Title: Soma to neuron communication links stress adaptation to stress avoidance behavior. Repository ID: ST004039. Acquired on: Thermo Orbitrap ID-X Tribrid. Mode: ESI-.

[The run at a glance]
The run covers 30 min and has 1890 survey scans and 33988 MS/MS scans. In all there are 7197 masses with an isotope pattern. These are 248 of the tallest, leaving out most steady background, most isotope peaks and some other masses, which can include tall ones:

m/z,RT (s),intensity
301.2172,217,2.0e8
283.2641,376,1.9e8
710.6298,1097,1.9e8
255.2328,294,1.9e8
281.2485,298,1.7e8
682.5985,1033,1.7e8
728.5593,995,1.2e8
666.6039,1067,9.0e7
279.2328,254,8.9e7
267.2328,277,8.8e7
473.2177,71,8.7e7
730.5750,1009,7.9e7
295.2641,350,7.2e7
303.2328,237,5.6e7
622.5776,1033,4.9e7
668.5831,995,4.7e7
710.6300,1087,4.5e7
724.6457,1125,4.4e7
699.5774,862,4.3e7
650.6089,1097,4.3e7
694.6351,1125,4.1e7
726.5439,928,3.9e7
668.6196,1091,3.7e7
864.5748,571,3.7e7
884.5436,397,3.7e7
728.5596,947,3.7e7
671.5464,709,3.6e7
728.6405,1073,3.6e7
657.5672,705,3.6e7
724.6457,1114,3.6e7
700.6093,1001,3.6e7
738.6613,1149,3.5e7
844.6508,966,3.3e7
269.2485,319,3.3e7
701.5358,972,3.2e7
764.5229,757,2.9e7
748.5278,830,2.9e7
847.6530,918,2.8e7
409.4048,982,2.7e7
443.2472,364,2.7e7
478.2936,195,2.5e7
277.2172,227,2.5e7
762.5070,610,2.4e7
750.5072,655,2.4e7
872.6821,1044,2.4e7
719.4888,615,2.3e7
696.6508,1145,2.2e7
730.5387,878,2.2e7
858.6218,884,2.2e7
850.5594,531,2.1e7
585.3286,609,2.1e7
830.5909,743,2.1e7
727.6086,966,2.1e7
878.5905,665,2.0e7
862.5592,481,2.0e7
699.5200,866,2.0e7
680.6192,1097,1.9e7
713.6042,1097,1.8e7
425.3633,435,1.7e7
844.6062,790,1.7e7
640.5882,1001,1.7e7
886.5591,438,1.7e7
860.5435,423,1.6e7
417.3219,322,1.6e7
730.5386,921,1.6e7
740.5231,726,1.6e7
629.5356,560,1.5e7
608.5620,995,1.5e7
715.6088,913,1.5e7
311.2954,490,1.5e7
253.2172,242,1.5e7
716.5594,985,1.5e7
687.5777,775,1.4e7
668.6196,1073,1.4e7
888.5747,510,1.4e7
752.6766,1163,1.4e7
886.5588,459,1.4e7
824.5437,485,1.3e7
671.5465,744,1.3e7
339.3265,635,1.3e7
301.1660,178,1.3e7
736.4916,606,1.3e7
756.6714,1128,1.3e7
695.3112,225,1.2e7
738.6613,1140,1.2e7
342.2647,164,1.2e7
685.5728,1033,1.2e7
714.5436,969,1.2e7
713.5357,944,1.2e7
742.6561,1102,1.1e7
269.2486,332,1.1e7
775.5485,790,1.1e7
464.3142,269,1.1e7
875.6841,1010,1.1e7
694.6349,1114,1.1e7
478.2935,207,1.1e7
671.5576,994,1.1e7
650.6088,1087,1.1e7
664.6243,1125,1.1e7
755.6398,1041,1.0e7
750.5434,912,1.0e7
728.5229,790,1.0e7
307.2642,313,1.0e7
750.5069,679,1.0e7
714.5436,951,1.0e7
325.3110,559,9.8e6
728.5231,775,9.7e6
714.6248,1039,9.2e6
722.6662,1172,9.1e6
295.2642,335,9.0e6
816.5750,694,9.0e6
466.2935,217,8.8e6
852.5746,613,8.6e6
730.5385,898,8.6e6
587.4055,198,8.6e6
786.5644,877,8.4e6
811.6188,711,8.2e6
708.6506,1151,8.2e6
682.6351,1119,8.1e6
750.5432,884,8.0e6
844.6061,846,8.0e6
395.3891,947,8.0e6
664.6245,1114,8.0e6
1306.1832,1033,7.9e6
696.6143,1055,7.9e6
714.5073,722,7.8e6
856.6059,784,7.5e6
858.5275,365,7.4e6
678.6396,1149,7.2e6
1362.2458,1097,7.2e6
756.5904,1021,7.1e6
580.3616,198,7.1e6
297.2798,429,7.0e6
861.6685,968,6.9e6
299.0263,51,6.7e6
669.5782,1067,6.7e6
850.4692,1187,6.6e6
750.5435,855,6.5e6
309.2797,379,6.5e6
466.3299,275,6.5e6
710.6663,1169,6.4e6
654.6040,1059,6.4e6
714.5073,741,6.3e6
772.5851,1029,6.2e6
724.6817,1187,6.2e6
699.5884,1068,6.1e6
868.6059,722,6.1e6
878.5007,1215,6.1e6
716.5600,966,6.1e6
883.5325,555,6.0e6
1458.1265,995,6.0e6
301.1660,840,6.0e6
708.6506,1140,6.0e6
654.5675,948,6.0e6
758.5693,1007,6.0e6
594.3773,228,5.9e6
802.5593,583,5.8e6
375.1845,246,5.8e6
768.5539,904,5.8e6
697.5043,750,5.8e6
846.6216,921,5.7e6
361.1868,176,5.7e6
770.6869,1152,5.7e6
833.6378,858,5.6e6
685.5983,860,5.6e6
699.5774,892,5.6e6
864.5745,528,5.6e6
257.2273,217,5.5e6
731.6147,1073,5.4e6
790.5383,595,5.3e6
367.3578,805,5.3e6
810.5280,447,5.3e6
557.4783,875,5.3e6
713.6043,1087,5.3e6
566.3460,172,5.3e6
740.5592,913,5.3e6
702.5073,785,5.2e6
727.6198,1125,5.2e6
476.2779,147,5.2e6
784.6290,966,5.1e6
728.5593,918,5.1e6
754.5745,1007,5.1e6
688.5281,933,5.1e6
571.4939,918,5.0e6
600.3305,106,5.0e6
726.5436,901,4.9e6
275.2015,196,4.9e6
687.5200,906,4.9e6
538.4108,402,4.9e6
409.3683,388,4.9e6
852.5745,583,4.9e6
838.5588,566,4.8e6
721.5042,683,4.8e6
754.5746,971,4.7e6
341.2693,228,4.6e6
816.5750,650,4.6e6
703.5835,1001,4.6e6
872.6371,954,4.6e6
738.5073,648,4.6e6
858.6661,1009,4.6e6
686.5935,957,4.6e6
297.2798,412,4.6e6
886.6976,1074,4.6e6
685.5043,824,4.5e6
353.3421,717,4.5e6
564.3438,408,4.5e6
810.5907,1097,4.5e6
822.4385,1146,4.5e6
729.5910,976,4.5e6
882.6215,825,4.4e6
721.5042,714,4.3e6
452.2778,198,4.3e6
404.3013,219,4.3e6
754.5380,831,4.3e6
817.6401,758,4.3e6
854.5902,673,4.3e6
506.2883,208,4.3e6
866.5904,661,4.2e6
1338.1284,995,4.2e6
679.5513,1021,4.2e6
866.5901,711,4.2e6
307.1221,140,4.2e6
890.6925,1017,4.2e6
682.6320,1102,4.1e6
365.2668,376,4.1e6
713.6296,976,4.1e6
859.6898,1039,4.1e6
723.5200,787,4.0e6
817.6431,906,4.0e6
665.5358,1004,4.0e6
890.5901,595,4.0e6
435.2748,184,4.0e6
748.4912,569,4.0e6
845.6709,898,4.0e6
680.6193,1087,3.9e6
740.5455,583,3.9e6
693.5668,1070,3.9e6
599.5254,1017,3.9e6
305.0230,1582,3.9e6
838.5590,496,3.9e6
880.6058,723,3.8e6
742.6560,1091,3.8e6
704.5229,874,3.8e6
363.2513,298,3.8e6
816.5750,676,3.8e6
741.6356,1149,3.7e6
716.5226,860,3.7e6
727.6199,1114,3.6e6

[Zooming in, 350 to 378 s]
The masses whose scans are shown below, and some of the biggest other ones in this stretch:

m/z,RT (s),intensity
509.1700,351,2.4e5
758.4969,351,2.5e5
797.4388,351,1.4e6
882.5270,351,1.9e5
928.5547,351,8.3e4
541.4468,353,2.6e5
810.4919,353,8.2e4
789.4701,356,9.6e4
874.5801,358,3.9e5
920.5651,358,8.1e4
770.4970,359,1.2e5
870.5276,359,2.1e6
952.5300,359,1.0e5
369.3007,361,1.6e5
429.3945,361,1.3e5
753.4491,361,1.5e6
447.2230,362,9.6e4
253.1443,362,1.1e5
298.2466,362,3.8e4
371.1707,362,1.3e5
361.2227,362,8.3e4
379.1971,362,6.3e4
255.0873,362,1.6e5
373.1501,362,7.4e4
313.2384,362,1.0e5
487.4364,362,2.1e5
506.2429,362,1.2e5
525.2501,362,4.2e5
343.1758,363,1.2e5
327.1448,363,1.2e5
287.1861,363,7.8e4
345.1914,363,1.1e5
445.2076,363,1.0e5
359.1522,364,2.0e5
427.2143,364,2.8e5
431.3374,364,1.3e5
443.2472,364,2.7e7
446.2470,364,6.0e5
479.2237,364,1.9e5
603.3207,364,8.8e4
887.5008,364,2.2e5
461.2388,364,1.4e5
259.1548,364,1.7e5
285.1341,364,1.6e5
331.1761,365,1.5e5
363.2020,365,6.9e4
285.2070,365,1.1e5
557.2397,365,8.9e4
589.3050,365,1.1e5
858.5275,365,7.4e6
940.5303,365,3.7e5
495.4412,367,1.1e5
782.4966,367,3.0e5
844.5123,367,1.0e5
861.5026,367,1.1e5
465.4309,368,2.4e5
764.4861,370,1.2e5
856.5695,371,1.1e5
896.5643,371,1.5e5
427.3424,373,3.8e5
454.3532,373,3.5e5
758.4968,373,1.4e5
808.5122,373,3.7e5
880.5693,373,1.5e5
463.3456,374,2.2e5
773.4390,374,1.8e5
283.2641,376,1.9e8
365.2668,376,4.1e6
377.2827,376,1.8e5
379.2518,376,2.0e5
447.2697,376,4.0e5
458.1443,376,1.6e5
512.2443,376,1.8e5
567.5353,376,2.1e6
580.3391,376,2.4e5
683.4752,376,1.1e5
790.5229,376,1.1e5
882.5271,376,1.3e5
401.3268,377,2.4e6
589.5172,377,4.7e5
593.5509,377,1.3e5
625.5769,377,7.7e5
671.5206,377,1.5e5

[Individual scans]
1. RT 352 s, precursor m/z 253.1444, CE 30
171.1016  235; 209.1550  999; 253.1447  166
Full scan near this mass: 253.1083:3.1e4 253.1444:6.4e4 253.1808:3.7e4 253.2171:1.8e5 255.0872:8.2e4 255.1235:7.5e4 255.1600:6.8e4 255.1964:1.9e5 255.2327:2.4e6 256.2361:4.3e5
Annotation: Tentatively C=C1C(=O)OC(CCCCCCCC)C1C(=O)O or a related isomer (C14H22O4, [M-H]-). The spectrum may be mixed.
Structure candidates for C14H22O4 [M-H]-, most likely first: C=C1C(=O)OC(CCCCCCCC)C1C(=O)O 21% | none of these 79%
Peaks: 253.1447 precursor | 209.1550 C13H21O2- loss of CO2

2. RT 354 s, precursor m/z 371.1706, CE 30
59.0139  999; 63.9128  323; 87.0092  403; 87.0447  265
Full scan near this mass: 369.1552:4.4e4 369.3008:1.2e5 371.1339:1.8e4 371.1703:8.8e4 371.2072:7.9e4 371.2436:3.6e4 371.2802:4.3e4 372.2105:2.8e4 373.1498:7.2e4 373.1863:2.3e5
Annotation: The ion is C18H27O8-.
Peaks: 87.0447 C4H7O2- | 87.0092 C3H3O3- | 59.0139 C2H3O2-

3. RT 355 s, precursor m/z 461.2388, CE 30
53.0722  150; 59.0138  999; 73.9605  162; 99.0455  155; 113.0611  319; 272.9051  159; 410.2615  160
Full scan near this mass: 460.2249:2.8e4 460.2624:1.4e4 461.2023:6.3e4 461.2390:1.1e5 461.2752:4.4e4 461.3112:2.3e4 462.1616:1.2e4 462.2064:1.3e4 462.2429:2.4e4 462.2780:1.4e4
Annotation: Ion formula probably C22H37O10-. The spectrum may be mixed.
Peaks: 113.0611 C6H9O2- | 99.0455 C5H7O2- | 59.0138 C2H3O2-

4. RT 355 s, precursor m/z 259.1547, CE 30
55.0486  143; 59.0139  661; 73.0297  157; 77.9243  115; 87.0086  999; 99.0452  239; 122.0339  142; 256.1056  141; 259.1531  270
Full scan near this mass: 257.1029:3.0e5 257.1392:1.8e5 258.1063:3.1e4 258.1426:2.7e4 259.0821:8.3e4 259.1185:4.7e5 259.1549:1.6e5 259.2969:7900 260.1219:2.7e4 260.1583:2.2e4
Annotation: The ion is C13H23O5-.
Peaks: 259.1531 precursor | 99.0452 C5H7O2- loss of C8H16O3 | 87.0086 C3H3O3- loss of C10H20O2 | 73.0297 C3H5O2- loss of C10H18O3 | 59.0139 C2H3O2-

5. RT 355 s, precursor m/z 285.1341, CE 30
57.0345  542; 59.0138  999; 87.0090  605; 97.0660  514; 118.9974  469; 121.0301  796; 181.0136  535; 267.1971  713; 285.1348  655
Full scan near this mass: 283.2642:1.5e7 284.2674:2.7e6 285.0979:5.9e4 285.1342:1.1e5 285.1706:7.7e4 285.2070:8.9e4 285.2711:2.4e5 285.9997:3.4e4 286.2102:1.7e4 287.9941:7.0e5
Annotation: Ion formula probably C14H21O6-. The spectrum may be mixed.
Peaks: 285.1348 precursor | 121.0301 C7H5O2- loss of C7H16O4 | 97.0660 C6H9O- loss of C8H12O5 | 87.0090 C3H3O3- loss of C11H18O3 | 59.0138 C2H3O2- | 57.0345 C3H5O-

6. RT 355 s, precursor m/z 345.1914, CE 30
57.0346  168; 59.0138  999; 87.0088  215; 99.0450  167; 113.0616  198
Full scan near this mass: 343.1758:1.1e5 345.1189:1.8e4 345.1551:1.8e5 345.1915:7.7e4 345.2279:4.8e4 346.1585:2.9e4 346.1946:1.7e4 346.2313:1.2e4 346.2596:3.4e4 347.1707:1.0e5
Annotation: The ion is C17H29O7-.
Peaks: 113.0616 C6H9O2- | 99.0450 C5H7O2- | 87.0088 C3H3O3- | 59.0138 C2H3O2- | 57.0346 C3H5O-

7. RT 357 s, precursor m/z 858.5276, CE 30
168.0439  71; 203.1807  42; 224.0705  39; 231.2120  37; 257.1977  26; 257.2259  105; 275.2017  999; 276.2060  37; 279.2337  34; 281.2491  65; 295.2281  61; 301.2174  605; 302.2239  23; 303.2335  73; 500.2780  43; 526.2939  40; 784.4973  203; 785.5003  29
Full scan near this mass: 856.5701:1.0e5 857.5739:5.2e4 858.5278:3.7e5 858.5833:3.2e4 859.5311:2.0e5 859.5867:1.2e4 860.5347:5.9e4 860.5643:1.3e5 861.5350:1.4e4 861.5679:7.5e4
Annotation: Lipid PC 38:9 (C46H74NO8P, [M+CH3COO]-); chains and positions are not fixed.
Peaks: 500.2780 C25H43NO7P- | 303.2335 C20H31O2- | 301.2174 C20H29O2- | 295.2281 C18H31O3- | 281.2491 C18H33O2- | 275.2017 C18H27O2- | 203.1807 C15H23- | 168.0439 C4H11NO4P-

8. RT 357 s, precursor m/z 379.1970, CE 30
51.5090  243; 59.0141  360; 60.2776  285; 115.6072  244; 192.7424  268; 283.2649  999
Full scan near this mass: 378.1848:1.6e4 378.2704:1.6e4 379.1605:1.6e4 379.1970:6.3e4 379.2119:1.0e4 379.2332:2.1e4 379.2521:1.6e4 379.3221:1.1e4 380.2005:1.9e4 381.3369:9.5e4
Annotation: Ion formula probably C17H31O9-. This ion alone may not settle the call. Much of the strong signal is not assigned to this ion. The spectrum may be mixed.

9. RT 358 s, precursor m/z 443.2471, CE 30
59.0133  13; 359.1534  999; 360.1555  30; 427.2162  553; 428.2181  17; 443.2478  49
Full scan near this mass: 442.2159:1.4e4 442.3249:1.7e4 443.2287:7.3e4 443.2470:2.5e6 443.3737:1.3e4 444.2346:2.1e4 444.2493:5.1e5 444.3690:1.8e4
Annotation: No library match. Formula candidates: C23H39O6S- 0.76. The first would be C23H40O6S as [M-H]-. Under C23H39O6S-: fragment formulas: 427.2162 C22H35O6S-, 359.1534 C17H27O6S-.

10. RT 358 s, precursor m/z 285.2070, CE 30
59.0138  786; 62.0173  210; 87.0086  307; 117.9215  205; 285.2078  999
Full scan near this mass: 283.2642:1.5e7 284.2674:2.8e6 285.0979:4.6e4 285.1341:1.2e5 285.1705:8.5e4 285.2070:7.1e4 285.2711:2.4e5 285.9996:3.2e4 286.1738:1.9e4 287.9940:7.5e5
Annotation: The ion is C16H29O4-.
Peaks: 285.2078 precursor | 87.0086 C3H3O3- loss of C13H26O | 59.0138 C2H3O2-

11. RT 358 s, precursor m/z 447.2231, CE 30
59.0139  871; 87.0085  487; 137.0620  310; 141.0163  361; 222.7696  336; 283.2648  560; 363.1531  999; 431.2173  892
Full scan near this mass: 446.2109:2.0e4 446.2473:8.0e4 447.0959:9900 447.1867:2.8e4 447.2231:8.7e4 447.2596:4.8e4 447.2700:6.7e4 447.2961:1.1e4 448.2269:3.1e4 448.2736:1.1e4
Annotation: Ion formula probably C21H35O10-. A better scan would help confirm this. Much of the strong signal is not assigned to this ion. The spectrum may be mixed.

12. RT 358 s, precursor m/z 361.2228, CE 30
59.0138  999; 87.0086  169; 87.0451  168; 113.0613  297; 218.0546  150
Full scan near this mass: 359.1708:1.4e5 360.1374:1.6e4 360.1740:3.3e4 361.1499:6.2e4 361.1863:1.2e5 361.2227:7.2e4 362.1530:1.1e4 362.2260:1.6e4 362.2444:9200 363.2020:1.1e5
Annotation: Ion formula probably C18H33O7-. The spectrum may be mixed.
Peaks: 113.0613 C6H9O2- | 87.0451 C4H7O2- | 87.0086 C3H3O3- | 59.0138 C2H3O2-

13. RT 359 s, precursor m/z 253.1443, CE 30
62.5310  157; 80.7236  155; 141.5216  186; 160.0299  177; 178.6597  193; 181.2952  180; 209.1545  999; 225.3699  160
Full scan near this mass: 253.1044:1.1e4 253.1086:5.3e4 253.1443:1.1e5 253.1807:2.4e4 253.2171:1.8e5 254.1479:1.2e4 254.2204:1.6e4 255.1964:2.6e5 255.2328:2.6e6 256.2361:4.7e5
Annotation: The ion is C14H21O4-. A better scan would help confirm this. The spectrum may be mixed.

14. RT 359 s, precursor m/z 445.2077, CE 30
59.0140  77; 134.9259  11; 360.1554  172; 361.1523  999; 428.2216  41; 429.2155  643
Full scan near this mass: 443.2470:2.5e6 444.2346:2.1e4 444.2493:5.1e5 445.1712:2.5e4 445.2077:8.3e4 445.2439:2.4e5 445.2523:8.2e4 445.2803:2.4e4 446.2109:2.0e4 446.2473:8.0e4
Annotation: Ion formula probably C21H33O10-. A better scan would help confirm this. The spectrum may be mixed.

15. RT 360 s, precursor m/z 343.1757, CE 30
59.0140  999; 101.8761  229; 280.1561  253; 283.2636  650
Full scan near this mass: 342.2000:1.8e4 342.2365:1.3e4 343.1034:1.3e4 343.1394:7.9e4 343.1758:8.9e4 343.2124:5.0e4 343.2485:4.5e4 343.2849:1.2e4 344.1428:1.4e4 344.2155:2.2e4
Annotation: The ion is C17H27O7-. A better scan would help confirm this. The spectrum may be mixed.

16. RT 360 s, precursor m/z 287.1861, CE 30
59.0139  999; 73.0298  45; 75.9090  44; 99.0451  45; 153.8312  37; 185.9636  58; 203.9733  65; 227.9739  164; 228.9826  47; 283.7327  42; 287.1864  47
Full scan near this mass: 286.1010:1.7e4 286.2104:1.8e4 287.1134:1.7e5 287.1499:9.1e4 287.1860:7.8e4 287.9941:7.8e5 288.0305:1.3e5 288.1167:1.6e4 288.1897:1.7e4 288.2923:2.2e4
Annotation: Ion formula probably C15H27O5-. This ion alone may not settle the call. The spectrum may be mixed.
Peaks: 287.1864 precursor | 99.0451 C5H7O2- loss of C10H20O3 | 73.0298 C3H5O2- | 59.0139 C2H3O2-

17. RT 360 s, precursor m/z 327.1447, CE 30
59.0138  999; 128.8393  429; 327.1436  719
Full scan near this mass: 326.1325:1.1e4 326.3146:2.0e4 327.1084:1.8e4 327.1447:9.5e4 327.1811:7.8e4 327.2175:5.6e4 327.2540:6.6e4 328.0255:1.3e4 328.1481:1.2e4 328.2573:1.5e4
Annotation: Ion formula probably C16H23O7-. A better scan would help confirm this. The spectrum may be mixed.
Peaks: 327.1436 precursor | 59.0138 C2H3O2-

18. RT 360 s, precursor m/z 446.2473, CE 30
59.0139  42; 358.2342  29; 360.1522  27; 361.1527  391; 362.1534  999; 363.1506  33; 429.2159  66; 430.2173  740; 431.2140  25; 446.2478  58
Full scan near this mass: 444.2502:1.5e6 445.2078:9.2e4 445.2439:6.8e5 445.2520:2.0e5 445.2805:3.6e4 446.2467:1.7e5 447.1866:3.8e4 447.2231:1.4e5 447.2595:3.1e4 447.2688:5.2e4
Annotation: Ion formula probably C22H37O9-. What was isolated is the M+1 isotope of that ion.

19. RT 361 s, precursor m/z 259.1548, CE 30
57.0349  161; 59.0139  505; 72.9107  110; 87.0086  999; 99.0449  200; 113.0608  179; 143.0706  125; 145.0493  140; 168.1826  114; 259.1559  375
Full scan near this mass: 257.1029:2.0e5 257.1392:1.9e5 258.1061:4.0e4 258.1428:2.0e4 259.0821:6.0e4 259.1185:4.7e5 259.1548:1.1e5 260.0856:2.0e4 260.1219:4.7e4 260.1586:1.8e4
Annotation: The ion is C13H23O5-.
Peaks: 259.1559 precursor | 143.0706 C7H11O3- loss of C6H12O2 | 113.0608 C6H9O2- loss of C7H14O3 | 99.0449 C5H7O2- loss of C8H16O3 | 87.0086 C3H3O3- loss of C10H20O2 | 59.0139 C2H3O2- | 57.0349 C3H5O-

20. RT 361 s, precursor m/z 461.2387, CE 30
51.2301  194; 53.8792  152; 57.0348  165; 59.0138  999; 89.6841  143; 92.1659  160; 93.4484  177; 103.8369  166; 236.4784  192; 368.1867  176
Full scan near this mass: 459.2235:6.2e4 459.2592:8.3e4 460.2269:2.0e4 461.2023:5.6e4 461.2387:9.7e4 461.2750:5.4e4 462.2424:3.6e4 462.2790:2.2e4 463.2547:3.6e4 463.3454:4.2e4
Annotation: Ion formula probably C22H37O10-. The spectrum may be mixed.

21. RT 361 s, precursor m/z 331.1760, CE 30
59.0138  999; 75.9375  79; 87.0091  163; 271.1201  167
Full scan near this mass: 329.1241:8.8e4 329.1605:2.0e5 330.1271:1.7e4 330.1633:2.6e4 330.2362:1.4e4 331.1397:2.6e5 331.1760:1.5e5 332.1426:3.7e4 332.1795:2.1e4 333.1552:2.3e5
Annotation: The ion is C16H27O7-.
Peaks: 87.0091 C3H3O3- | 59.0138 C2H3O2-

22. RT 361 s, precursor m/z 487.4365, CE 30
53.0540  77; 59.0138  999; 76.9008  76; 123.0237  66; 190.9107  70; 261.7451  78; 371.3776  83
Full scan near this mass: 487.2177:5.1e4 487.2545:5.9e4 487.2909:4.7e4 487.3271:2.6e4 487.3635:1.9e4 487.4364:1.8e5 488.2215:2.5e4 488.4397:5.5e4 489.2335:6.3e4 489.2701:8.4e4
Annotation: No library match. Formula candidates: C29H59O5- 0.70. The first would be C29H60O5 as [M-H]-. The spectrum may be mixed.

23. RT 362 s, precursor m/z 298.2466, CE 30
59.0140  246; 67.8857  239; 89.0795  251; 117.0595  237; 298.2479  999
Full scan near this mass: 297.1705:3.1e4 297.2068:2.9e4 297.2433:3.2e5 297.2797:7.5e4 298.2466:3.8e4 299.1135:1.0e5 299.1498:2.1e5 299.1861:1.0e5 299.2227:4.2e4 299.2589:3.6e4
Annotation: Ion formula probably C18H33O3-. What was isolated is the M+1 isotope of that ion.

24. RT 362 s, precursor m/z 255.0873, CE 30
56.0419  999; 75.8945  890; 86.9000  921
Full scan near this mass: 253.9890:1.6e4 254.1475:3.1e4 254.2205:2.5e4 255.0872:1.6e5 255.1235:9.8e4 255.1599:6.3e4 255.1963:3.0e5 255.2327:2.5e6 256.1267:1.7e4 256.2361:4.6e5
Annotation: The ion is C12H15O6-. A better scan would help confirm this. The spectrum may be mixed.

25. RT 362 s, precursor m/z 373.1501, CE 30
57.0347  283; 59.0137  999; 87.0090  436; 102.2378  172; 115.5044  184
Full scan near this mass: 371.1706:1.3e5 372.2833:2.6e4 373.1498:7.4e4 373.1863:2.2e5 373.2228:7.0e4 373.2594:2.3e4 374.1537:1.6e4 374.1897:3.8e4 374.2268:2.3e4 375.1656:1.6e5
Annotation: The ion is C17H25O9-. A better scan would help confirm this. The spectrum may be mixed.
Peaks: 87.0090 C3H3O3- | 59.0137 C2H3O2- | 57.0347 C3H5O-

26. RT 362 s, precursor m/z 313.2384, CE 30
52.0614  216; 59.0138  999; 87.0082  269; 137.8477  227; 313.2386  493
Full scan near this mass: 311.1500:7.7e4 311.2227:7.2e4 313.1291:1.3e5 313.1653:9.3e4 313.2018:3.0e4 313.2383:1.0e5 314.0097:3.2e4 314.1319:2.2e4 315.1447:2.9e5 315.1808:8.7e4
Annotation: The ion is C18H33O4-.
Peaks: 313.2386 precursor | 87.0082 C3H3O3- | 59.0138 C2H3O2-

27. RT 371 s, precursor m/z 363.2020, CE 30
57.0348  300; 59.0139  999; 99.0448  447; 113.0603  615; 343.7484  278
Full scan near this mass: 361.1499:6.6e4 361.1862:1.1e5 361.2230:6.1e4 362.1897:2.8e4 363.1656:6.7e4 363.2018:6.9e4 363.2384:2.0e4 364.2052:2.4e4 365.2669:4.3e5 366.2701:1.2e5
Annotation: The ion is C17H31O8-.
Peaks: 113.0603 C6H9O2- | 99.0448 C5H7O2- | 59.0139 C2H3O2- | 57.0348 C3H5O-

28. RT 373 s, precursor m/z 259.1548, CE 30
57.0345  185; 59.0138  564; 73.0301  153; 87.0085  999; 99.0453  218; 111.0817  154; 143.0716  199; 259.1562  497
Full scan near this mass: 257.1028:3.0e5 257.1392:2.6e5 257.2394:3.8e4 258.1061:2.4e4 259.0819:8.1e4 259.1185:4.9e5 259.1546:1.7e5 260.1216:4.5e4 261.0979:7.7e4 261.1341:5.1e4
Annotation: The ion is C13H23O5-.
Peaks: 259.1562 precursor | 143.0716 C7H11O3- loss of C6H12O2 | 111.0817 C7H11O- loss of C6H12O4 | 99.0453 C5H7O2- loss of C8H16O3 | 87.0085 C3H3O3- loss of C10H20O2 | 73.0301 C3H5O2- loss of C10H18O3 | 59.0138 C2H3O2- | 57.0345 C3H5O-

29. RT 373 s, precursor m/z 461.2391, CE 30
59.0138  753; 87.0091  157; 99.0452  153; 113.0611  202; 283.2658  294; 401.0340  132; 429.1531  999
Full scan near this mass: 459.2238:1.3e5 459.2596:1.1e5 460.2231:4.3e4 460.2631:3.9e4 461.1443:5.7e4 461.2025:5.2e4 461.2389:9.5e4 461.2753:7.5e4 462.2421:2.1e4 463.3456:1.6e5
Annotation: Ion formula probably C22H37O10-. A better scan would help confirm this. The spectrum may be mixed.

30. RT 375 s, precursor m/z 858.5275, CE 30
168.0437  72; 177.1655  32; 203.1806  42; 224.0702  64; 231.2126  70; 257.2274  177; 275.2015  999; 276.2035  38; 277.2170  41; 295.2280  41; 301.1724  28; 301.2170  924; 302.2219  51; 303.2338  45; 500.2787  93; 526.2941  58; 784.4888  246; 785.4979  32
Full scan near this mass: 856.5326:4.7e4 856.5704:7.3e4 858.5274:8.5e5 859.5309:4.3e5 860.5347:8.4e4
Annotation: phosphatidylcholine; PC 18:4_20:5; C46H74NO8P; [M+CH3COO]-.
Peaks: 526.2941 C27H45NO7P- | 500.2787 C25H43NO7P- | 303.2338 C20H31O2- | 301.2170 C20H29O2- | 295.2280 C18H31O3- | 277.2170 C18H29O2- | 275.2015 C18H27O2- | 257.2274 C19H29- | 231.2126 C17H27- | 224.0702 C7H15NO5P- | 203.1806 C15H23- | 168.0437 C4H11NO4P-

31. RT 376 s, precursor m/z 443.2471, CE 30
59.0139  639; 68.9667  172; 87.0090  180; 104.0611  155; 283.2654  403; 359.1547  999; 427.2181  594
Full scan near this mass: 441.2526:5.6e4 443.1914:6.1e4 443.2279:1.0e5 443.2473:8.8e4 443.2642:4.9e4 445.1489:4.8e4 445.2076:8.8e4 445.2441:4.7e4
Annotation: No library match. Formula: undetermined. The spectrum may be mixed.

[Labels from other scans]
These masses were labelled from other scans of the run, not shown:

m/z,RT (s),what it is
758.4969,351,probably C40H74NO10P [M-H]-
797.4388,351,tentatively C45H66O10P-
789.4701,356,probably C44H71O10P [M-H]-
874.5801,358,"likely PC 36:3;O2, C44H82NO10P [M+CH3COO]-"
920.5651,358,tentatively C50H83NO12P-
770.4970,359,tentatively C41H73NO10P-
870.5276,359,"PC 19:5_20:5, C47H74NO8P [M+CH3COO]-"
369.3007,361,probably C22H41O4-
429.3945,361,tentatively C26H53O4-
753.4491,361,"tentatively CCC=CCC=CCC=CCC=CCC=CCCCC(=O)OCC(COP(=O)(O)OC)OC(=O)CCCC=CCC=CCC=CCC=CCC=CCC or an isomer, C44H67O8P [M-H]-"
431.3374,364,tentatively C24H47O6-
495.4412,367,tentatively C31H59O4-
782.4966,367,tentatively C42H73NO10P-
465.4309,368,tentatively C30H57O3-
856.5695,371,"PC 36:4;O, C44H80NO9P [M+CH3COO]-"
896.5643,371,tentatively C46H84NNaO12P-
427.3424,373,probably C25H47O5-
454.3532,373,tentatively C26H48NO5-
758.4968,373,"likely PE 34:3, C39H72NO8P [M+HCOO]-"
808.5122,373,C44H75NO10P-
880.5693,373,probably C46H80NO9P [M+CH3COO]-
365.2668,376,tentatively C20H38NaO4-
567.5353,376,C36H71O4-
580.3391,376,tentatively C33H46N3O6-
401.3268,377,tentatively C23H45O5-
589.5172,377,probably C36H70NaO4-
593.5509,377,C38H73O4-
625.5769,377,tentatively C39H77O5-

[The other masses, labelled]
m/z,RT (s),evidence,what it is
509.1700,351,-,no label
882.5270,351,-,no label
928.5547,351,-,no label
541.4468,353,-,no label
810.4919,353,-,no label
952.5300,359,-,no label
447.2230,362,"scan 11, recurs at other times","tentatively C21H35O10- (the spectrum may be mixed) (perhaps background, or a peak's tail)"
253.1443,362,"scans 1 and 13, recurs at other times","tentatively C=C1C(=O)OC(CCCCCCCC)C1C(=O)O or an isomer, C14H22O4 [M-H]- (the spectrum may be mixed) (perhaps background, or a peak's tail)"
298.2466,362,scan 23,perhaps an isotope peak of C18H33O3-
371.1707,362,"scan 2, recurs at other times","C18H27O8- (perhaps background, or a peak's tail)"
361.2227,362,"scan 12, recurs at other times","tentatively C18H33O7- (the spectrum may be mixed) (perhaps background, or a peak's tail)"
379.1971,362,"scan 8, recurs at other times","tentatively C17H31O9- (the spectrum may be mixed) (perhaps background, or a peak's tail)"
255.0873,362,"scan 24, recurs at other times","probably C12H15O6- (the spectrum may be mixed) (perhaps background, or a peak's tail)"
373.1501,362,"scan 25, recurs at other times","probably C17H25O9- (the spectrum may be mixed) (perhaps background, or a peak's tail)"
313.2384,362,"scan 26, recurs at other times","C18H33O4- (perhaps background, or a peak's tail)"
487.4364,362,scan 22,no label
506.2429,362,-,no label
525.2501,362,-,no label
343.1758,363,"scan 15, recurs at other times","probably C17H27O7- (the spectrum may be mixed) (perhaps background, or a peak's tail)"
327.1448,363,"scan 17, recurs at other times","tentatively C16H23O7- (the spectrum may be mixed) (perhaps background, or a peak's tail)"
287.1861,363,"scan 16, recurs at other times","tentatively C15H27O5- (the spectrum may be mixed) (perhaps background, or a peak's tail)"
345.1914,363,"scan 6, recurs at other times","C17H29O7- (perhaps background, or a peak's tail)"
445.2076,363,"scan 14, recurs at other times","tentatively C21H33O10- (the spectrum may be mixed) (perhaps background, or a peak's tail)"
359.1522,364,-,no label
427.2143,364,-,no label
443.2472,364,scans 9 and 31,no label
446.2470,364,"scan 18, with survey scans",probably an isotope peak of 443.2472
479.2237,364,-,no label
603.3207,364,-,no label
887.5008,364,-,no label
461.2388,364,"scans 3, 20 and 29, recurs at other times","tentatively C22H37O10- (the spectrum may be mixed) (perhaps background, or a peak's tail)"
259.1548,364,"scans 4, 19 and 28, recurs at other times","C13H23O5- (perhaps background, or a peak's tail)"
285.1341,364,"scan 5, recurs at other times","tentatively C14H21O6- (the spectrum may be mixed) (perhaps background, or a peak's tail)"
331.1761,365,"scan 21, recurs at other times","C16H27O7- (perhaps background, or a peak's tail)"
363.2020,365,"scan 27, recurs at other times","C17H31O8- (perhaps background, or a peak's tail)"
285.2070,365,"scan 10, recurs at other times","C16H29O4- (perhaps background, or a peak's tail)"
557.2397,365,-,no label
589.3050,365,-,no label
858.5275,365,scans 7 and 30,"PC 38:9, C46H74NO8P [M+CH3COO]-"
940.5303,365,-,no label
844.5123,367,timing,probably [M+HCOO]- of the molecule that gives 858.5275 (PC 38:9)
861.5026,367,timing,probably [M+NO3]- of the molecule that gives 858.5275 (PC 38:9)
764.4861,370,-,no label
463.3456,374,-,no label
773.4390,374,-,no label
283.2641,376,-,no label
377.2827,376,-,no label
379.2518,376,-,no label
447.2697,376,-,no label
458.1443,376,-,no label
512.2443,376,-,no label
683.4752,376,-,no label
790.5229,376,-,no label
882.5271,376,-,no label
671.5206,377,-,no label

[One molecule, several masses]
- At 365 s, 3 masses probably come from one molecule, PC 38:9 (C46H74NO8P): 858.5275 [M+CH3COO]-, 844.5123 [M+HCOO]- and 861.5026 [M+NO3]-.